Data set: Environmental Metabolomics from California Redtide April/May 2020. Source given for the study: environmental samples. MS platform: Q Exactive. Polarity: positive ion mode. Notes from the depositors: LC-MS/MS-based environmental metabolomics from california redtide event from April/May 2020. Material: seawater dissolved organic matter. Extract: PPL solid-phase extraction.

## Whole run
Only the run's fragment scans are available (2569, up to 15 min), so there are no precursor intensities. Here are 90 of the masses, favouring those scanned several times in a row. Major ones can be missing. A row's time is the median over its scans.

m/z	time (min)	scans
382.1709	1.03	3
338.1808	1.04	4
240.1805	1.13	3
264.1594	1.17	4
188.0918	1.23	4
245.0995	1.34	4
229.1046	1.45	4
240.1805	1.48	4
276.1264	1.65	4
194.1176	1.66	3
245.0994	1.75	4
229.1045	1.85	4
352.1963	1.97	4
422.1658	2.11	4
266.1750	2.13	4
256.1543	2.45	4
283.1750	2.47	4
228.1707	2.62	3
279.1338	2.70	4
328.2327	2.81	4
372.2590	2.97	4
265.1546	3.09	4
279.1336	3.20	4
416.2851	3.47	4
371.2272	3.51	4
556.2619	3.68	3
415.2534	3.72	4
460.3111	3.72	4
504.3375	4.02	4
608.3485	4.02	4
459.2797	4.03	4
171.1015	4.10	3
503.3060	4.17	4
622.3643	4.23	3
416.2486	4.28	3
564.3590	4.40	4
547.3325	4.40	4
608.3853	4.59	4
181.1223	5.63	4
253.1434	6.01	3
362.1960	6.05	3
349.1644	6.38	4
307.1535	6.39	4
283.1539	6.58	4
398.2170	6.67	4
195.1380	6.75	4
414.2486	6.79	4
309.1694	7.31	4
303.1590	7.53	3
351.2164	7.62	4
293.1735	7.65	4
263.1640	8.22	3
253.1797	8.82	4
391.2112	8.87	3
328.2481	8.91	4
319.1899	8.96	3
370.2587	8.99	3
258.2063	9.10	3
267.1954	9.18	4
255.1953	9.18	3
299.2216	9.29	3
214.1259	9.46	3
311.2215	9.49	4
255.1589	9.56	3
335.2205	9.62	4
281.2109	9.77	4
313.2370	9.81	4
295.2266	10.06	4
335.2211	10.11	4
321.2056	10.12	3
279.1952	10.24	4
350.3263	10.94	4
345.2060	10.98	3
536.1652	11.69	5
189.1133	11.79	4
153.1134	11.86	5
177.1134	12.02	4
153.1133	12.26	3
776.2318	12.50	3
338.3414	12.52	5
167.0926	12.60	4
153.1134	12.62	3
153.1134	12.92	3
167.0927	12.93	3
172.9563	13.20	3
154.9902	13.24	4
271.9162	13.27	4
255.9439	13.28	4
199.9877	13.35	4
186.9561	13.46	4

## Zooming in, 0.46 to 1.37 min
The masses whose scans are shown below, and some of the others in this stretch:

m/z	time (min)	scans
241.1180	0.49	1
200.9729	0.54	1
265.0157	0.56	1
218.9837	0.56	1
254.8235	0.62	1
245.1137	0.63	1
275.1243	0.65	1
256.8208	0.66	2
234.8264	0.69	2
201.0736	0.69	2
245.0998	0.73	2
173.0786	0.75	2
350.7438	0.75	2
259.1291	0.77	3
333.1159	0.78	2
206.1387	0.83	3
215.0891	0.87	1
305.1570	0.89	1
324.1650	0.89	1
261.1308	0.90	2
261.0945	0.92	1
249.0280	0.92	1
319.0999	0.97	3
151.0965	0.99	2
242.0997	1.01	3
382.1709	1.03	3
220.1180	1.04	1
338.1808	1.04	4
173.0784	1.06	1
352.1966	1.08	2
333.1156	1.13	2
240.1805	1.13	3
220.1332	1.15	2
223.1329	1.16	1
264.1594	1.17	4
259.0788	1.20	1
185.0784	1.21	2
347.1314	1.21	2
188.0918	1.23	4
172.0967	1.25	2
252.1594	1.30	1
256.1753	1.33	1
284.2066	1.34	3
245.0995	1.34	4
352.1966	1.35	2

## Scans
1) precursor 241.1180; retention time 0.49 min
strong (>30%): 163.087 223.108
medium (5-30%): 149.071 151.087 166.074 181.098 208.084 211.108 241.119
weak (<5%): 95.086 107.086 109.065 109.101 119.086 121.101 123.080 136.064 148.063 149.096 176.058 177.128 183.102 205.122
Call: Likely formula C11H16N2O4 ([M+H]+, ion C11H17N2O4+). Confidence 0.99.
Peak assignments:
  241.119 = C11H17N2O4+ (precursor)
  223.108 = C11H15N2O3+ (loss of H2O)
  211.108 = C10H15N2O3+ (loss of CH2O)
  208.084 = C10H12N2O3+•
  181.098 = C9H13N2O2+ (loss of C2H4O2)
  163.087 = C9H11N2O+ (loss of C2H6O3)
  151.087 = C8H11N2O+ (loss of C3H6O3)
  149.071 = C8H9N2O+ (loss of C3H8O3)

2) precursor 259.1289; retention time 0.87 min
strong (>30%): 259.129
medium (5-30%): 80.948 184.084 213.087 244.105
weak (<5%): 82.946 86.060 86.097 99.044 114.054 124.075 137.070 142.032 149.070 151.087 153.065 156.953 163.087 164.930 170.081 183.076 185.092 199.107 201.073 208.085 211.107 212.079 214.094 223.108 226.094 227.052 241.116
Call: Likely formula C11H18N2O5 ([M+H]+, ion C11H19N2O5+). Confidence 0.96.
Peak assignments:
  259.129 = C11H19N2O5+ (precursor)
  244.105 = C10H16N2O5+•
  223.108 = C11H15N2O3+ (loss of 2 H2O)
  213.087 = C9H13N2O4+ (loss of C2H6O)
  212.079 = C9H12N2O4+•
  211.107 = C10H15N2O3+ (loss of CH4O2)
  185.092 = C8H13N2O3+ (loss of C3H6O2)
  184.084 = C8H12N2O3+•
  170.081 = C8H12NO3+ (loss of C3H7NO2)
  163.087 = C9H11N2O+
  151.087 = C8H11N2O+
  86.097 = C5H12N+
Structure candidates for C11H18N2O5 [M+H]+, most likely first:
  0.29 aplysiapalythine C, CN=C1CC(O)(CO)CC(NCC(=O)O)=C1OC
  0.06 COC1=C(NC=C(O)CO)CC(O)(CO)CC1=N (in silico)
  0.65 not listed

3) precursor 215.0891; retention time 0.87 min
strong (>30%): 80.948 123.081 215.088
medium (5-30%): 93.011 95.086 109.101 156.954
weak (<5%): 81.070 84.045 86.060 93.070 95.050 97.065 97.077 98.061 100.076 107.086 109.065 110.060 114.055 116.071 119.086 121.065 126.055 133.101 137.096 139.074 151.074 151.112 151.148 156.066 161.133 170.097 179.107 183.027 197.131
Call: Low-mass fragments fit 156.066 C7H10NO3+, 97.077 C5H9N2+.

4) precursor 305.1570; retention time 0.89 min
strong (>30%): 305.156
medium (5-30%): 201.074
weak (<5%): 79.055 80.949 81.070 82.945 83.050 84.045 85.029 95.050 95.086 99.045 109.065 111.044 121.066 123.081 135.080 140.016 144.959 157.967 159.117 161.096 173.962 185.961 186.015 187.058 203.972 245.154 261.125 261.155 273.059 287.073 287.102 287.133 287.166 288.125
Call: Low-mass fragments fit 159.117 C12H15+, 121.066 C8H9O+, 111.044 C6H7O2+, 109.065 C7H9O+, 99.045 C5H7O2+, 95.086 C7H11+, 95.050 C6H7O+, 85.029 C4H5O2+, 84.045 C4H6NO+, 83.050 C5H7O+, 81.070 C6H9+, 79.055 C6H7+.

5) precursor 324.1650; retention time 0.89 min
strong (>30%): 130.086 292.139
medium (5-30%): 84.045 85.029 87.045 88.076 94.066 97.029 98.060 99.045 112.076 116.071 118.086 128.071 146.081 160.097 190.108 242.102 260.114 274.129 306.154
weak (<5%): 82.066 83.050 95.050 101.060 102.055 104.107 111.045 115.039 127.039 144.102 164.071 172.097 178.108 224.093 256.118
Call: Neutral losses: CH4O to 292.139. Low-mass fragments fit 160.097 C7H14NO3+, 146.081 C6H12NO3+, 130.086 C6H12NO2+, 128.071 C6H10NO2+, 118.086 C5H12NO2+, 116.071 C5H10NO2+, 112.076 C6H10NO+, 99.045 C5H7O2+, 98.060 C5H8NO+, 97.029 C5H5O2+, 94.066 C6H8N+, 88.076 C4H10NO+, 87.045 C4H7O2+, 85.029 C4H5O2+, 84.045 C4H6NO+.

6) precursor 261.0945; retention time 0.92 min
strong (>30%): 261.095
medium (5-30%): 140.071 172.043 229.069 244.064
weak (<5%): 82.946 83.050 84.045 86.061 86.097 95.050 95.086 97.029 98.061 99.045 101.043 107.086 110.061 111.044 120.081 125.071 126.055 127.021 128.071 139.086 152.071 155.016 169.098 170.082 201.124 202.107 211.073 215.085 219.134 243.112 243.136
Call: Neutral losses: CH4O to 229.069. Low-mass fragments fit 170.082 C8H12NO3+, 152.071 C8H10NO2+, 128.071 C6H10NO2+, 126.055 C6H8NO2+, 125.071 C6H9N2O+, 111.044 C6H7O2+, 110.061 C6H8NO+, 107.086 C8H11+, 99.045 C5H7O2+, 98.061 C5H8NO+, 97.029 C5H5O2+, 95.086 C7H11+, 95.050 C6H7O+, 86.097 C5H12N+, 83.050 C5H7O+.

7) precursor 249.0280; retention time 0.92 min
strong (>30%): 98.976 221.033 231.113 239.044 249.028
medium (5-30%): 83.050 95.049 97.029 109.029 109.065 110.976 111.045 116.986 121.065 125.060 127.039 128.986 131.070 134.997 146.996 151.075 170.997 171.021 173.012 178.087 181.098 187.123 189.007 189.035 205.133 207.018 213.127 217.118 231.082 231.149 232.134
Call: Probably not a sample metabolite as such: calcium adduct ion, CaC7H13O7+. Confidence 0.84.

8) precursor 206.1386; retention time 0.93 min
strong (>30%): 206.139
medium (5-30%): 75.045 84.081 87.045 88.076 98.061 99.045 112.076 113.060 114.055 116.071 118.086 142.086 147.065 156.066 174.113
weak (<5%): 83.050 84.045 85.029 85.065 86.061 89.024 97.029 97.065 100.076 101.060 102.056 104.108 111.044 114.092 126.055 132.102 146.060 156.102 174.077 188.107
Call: The ion is C9H20NO4+. Confidence 0.94.
Peak assignments:
  206.139 = C9H20NO4+ (precursor)
  174.113 = C8H16NO3+ (loss of CH4O)
  156.102 = C8H14NO2+
  147.065 = C6H11O4+ (loss of C3H9N)
  142.086 = C7H12NO2+
  132.102 = C6H14NO2+ (loss of C3H6O2)
  126.055 = C6H8NO2+
  118.086 = C5H12NO2+ (loss of C4H8O2)
  116.071 = C5H10NO2+ (loss of C4H10O2)
  114.092 = C6H12NO+ (loss of C3H8O3)
  113.060 = C6H9O2+
  112.076 = C6H10NO+
  111.044 = C6H7O2+
  104.108 = C5H14NO+
  102.056 = C4H8NO2+
  101.060 = C5H9O2+
  100.076 = C5H10NO+
  99.045 = C5H7O2+
  98.061 = C5H8NO+
  97.065 = C6H9O+
  97.029 = C5H5O2+
  89.024 = C3H5O3+
  88.076 = C4H10NO+
  87.045 = C4H7O2+
  86.061 = C4H8NO+
  85.065 = C5H9O+
  85.029 = C4H5O2+
  84.081 = C5H10N+
  84.045 = C4H6NO+
  83.050 = C5H7O+
  75.045 = C3H7O2+

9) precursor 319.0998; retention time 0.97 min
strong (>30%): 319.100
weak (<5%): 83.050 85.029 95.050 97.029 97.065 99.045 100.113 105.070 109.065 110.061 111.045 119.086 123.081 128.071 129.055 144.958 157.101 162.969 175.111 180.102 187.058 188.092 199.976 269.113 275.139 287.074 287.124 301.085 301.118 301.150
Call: Neutral losses: CH4O to 287.074, C5H8O4 to 187.058. Low-mass fragments fit 129.055 C6H9O3+, 128.071 C6H10NO2+, 119.086 C9H11+, 111.045 C6H7O2+, 110.061 C6H8NO+, 109.065 C7H9O+, 105.070 C8H9+, 100.113 C6H14N+, 99.045 C5H7O2+, 97.065 C6H9O+, 97.029 C5H5O2+, 95.050 C6H7O+, 85.029 C4H5O2+, 83.050 C5H7O+.

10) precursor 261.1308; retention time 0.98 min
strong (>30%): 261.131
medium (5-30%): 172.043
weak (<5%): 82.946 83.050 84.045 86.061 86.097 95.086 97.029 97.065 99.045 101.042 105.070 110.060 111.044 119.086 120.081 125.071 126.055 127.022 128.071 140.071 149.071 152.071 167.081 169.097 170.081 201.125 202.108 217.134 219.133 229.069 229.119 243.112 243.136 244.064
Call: Low-mass fragments fit 152.071 C8H10NO2+, 140.071 C7H10NO2+, 128.071 C6H10NO2+, 126.055 C6H8NO2+, 125.071 C6H9N2O+, 120.081 C8H10N+, 119.086 C9H11+, 110.060 C6H8NO+, 105.070 C8H9+, 97.065 C6H9O+, 95.086 C7H11+, 86.097 C5H12N+, 86.061 C4H8NO+, 83.050 C5H7O+.

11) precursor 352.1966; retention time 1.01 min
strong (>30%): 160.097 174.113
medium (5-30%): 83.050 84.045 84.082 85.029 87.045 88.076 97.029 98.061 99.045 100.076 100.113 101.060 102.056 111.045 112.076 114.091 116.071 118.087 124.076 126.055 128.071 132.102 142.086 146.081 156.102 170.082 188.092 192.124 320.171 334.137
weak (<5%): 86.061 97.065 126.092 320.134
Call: Formula candidates: C15H30NO8+, score 0.88. Under C15H30NO8+: fragments: 320.171 C14H26NO7+, 192.124 C8H18NO4+, 188.092 C8H14NO4+, 174.113 C8H16NO3+, 170.082 C8H12NO3+, 160.097 C7H14NO3+, 156.102 C8H14NO2+, 111.045 C6H7O2+, 101.060 C5H9O2+, 99.045 C5H7O2+, 97.065 C6H9O+, 97.029 C5H5O2+, 87.045 C4H7O2+, 85.029 C4H5O2+, 83.050 C5H7O+. Neutral losses: CH4O to 320.171.

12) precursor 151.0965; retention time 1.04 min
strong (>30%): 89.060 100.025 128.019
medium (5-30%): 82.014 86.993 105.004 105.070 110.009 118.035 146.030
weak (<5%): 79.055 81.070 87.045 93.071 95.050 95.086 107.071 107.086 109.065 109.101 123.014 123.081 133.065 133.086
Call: [M+H]+ of C6H14O4, probably Triethylene glycol, OCCOCCOCCO.

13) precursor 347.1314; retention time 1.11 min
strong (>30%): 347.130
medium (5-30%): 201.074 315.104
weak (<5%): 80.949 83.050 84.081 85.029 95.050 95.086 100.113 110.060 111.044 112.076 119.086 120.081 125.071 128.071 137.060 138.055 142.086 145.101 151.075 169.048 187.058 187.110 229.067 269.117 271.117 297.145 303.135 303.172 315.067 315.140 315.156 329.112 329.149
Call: Neutral losses: C6H10O4 to 201.074. Low-mass fragments fit 142.086 C7H12NO2+, 137.060 C8H9O2+, 128.071 C6H10NO2+, 120.081 C8H10N+, 119.086 C9H11+, 112.076 C6H10NO+, 111.044 C6H7O2+, 110.060 C6H8NO+, 100.113 C6H14N+, 95.086 C7H11+, 95.050 C6H7O+, 85.029 C4H5O2+, 84.081 C5H10N+, 83.050 C5H7O+.

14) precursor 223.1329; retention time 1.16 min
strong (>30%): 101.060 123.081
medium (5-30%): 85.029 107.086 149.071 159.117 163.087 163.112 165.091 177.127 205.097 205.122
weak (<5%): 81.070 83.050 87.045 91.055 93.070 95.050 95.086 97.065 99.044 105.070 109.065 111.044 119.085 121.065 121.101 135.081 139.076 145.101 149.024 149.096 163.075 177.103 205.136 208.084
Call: Likely formula C13H18O3 ([M+H]+, ion C13H19O3+). Confidence 0.92.
Peak assignments:
  205.122 = C13H17O2+ (loss of H2O)
  177.127 = C12H17O+ (loss of CH2O2)
  165.091 = C10H13O2+ (loss of C3H6O)
  163.112 = C11H15O+ (loss of C2H4O2)
  159.117 = C12H15+ (loss of CH2O2 + H2O)
  149.096 = C10H13O+ (loss of C3H6O2)
  107.086 = C8H11+
  101.060 = C5H9O2+
  99.044 = C5H7O2+
  95.050 = C6H7O+
  87.045 = C4H7O2+
  85.029 = C4H5O2+

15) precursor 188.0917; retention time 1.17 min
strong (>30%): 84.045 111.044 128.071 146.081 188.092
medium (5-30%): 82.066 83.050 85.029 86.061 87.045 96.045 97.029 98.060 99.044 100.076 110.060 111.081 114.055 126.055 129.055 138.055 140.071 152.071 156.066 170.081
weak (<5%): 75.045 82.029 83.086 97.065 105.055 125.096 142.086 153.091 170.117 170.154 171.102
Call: The ion is C8H14NO4+. Confidence 1.00.
Peak assignments:
  188.092 = C8H14NO4+ (precursor)
  170.081 = C8H12NO3+ (loss of H2O)
  156.066 = C7H10NO3+ (loss of CH4O)
  152.071 = C8H10NO2+ (loss of 2 H2O)
  146.081 = C6H12NO3+ (loss of C2H2O)
  140.071 = C7H10NO2+ (loss of CH4O2)
  138.055 = C7H8NO2+
  129.055 = C6H9O3+ (loss of C2H5NO)
  128.071 = C6H10NO2+ (loss of C2H4O2)
  126.055 = C6H8NO2+ (loss of C2H6O2)
  114.055 = C5H8NO2+ (loss of C3H6O2)
  111.081 = C7H11O+ (loss of CH3NO3)
  111.044 = C6H7O2+ (loss of C2H7NO2)
  110.060 = C6H8NO+ (loss of C2H6O3)
  100.076 = C5H10NO+ (loss of C3H4O3)
  99.044 = C5H7O2+ (loss of C3H7NO2)
  98.060 = C5H8NO+ (loss of C3H6O3)
  97.029 = C5H5O2+ (loss of C3H9NO2)
  96.045 = C5H6NO+ (loss of C3H8O3)
  87.045 = C4H7O2+
  86.061 = C4H8NO+
  85.029 = C4H5O2+
  84.045 = C4H6NO+
  83.050 = C5H7O+
  82.066 = C5H8N+
  75.045 = C3H7O2+

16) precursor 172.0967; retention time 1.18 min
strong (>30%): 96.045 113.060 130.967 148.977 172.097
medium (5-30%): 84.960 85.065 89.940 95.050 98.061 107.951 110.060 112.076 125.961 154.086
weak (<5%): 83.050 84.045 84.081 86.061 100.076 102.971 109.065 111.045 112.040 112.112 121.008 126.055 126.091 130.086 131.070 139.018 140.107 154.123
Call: Ion formula probably C8H14NO3+. Confidence 0.62.
Peak assignments:
  172.097 = C8H14NO3+ (precursor)
  154.086 = C8H12NO2+ (loss of H2O)
  131.070 = C6H11O3+ (loss of C2H3N)
  130.086 = C6H12NO2+ (loss of C2H2O)
  113.060 = C6H9O2+ (loss of C2H5NO)
  112.076 = C6H10NO+ (loss of C2H4O2)
  110.060 = C6H8NO+ (loss of C2H6O2)
  98.061 = C5H8NO+ (loss of C3H6O2)
  96.045 = C5H6NO+ (loss of C3H8O2)
  95.050 = C6H7O+ (loss of C2H7NO2)
  85.065 = C5H9O+ (loss of C3H5NO2)
  83.050 = C5H7O+ (loss of C3H7NO2)

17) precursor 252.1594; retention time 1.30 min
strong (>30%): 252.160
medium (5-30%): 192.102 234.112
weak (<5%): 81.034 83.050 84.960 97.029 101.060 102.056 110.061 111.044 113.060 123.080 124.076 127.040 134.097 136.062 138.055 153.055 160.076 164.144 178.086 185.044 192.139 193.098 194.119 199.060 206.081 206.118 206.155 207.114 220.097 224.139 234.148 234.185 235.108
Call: The ion is C14H22NO3+.

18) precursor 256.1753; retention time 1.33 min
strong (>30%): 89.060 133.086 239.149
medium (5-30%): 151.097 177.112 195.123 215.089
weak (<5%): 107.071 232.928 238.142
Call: Best structure, with high confidence: pentaethylene glycol, OCCOCCOCCOCCOCCO (C10H22O6, [M+NH4]+). Confidence 0.91. Class: Organooxygen compounds.
Peak assignments:
  239.149 = C10H23O6+ (loss of NH3)
  195.123 = C8H19O5+ (*OCCOCCOCCOCCO)
  177.112 = C8H17O4+ (*CCOCCOCCOCCO)
  151.097 = C6H15O4+ (*OCCOCCOCCO)
  89.060 = C4H9O2+ (*CCOCCO)
Structure candidates for C10H22O6 [M+NH4]+, most likely first:
  0.91 pentaethylene glycol, OCCOCCOCCOCCOCCO
  0.09 not listed

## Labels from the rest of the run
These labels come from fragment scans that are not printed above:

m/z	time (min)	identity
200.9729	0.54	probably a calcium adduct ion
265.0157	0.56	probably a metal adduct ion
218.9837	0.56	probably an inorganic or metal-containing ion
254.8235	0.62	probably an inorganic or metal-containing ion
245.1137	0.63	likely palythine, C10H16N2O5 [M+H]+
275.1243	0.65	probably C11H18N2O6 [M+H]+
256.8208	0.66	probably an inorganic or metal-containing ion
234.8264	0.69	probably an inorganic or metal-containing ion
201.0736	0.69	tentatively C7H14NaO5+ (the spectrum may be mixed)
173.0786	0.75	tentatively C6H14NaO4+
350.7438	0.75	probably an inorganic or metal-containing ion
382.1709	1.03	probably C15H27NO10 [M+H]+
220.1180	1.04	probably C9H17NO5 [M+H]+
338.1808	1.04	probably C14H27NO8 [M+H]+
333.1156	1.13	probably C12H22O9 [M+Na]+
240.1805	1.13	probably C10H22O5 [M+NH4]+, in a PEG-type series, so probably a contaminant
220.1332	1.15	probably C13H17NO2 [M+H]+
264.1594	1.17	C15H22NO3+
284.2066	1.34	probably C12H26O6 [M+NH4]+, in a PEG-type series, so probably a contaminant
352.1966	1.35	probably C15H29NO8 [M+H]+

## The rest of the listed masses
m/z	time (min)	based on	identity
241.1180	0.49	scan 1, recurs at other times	probably C11H16N2O4 [M+H]+ (perhaps background, or a peak's tail)
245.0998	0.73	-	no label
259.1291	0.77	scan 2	probably C11H18N2O5 [M+H]+
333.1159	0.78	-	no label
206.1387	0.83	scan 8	C9H20NO4+
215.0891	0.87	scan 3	no label
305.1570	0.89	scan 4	no label
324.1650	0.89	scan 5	no label
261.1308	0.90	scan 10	no label
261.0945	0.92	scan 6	no label
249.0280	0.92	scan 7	probably a calcium adduct ion
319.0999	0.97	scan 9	no label
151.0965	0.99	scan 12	likely Triethylene glycol, C6H14O4 [M+H]+, usually a lab contaminant
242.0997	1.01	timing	probably [M+Na]+ of the molecule that gives 220.1180 (C9H17NO5)
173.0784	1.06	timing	probably [M+Na]+ of the molecule that gives 151.0965 (likely Triethylene glycol), usually a lab contaminant
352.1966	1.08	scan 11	no label
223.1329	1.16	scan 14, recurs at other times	probably C13H18O3 [M+H]+ (perhaps background, or a peak's tail)
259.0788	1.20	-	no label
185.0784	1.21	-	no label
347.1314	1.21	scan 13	no label
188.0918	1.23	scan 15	C8H14NO4+
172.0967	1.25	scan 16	tentatively C8H14NO3+
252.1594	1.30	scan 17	probably C14H22NO3+
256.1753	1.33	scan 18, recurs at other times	pentaethylene glycol, C10H22O6 [M+NH4]+, usually a lab contaminant (perhaps background, or a peak's tail)
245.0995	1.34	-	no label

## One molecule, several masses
- At 0.99 min, 2 masses probably come from one molecule, likely Triethylene glycol (C6H14O4), usually a lab contaminant: 151.0965 [M+H]+ and 173.0784 [M+Na]+.
- At 1.04 min, 2 masses probably come from one molecule, C9H17NO5: 220.1180 [M+H]+ and 242.0997 [M+Na]+.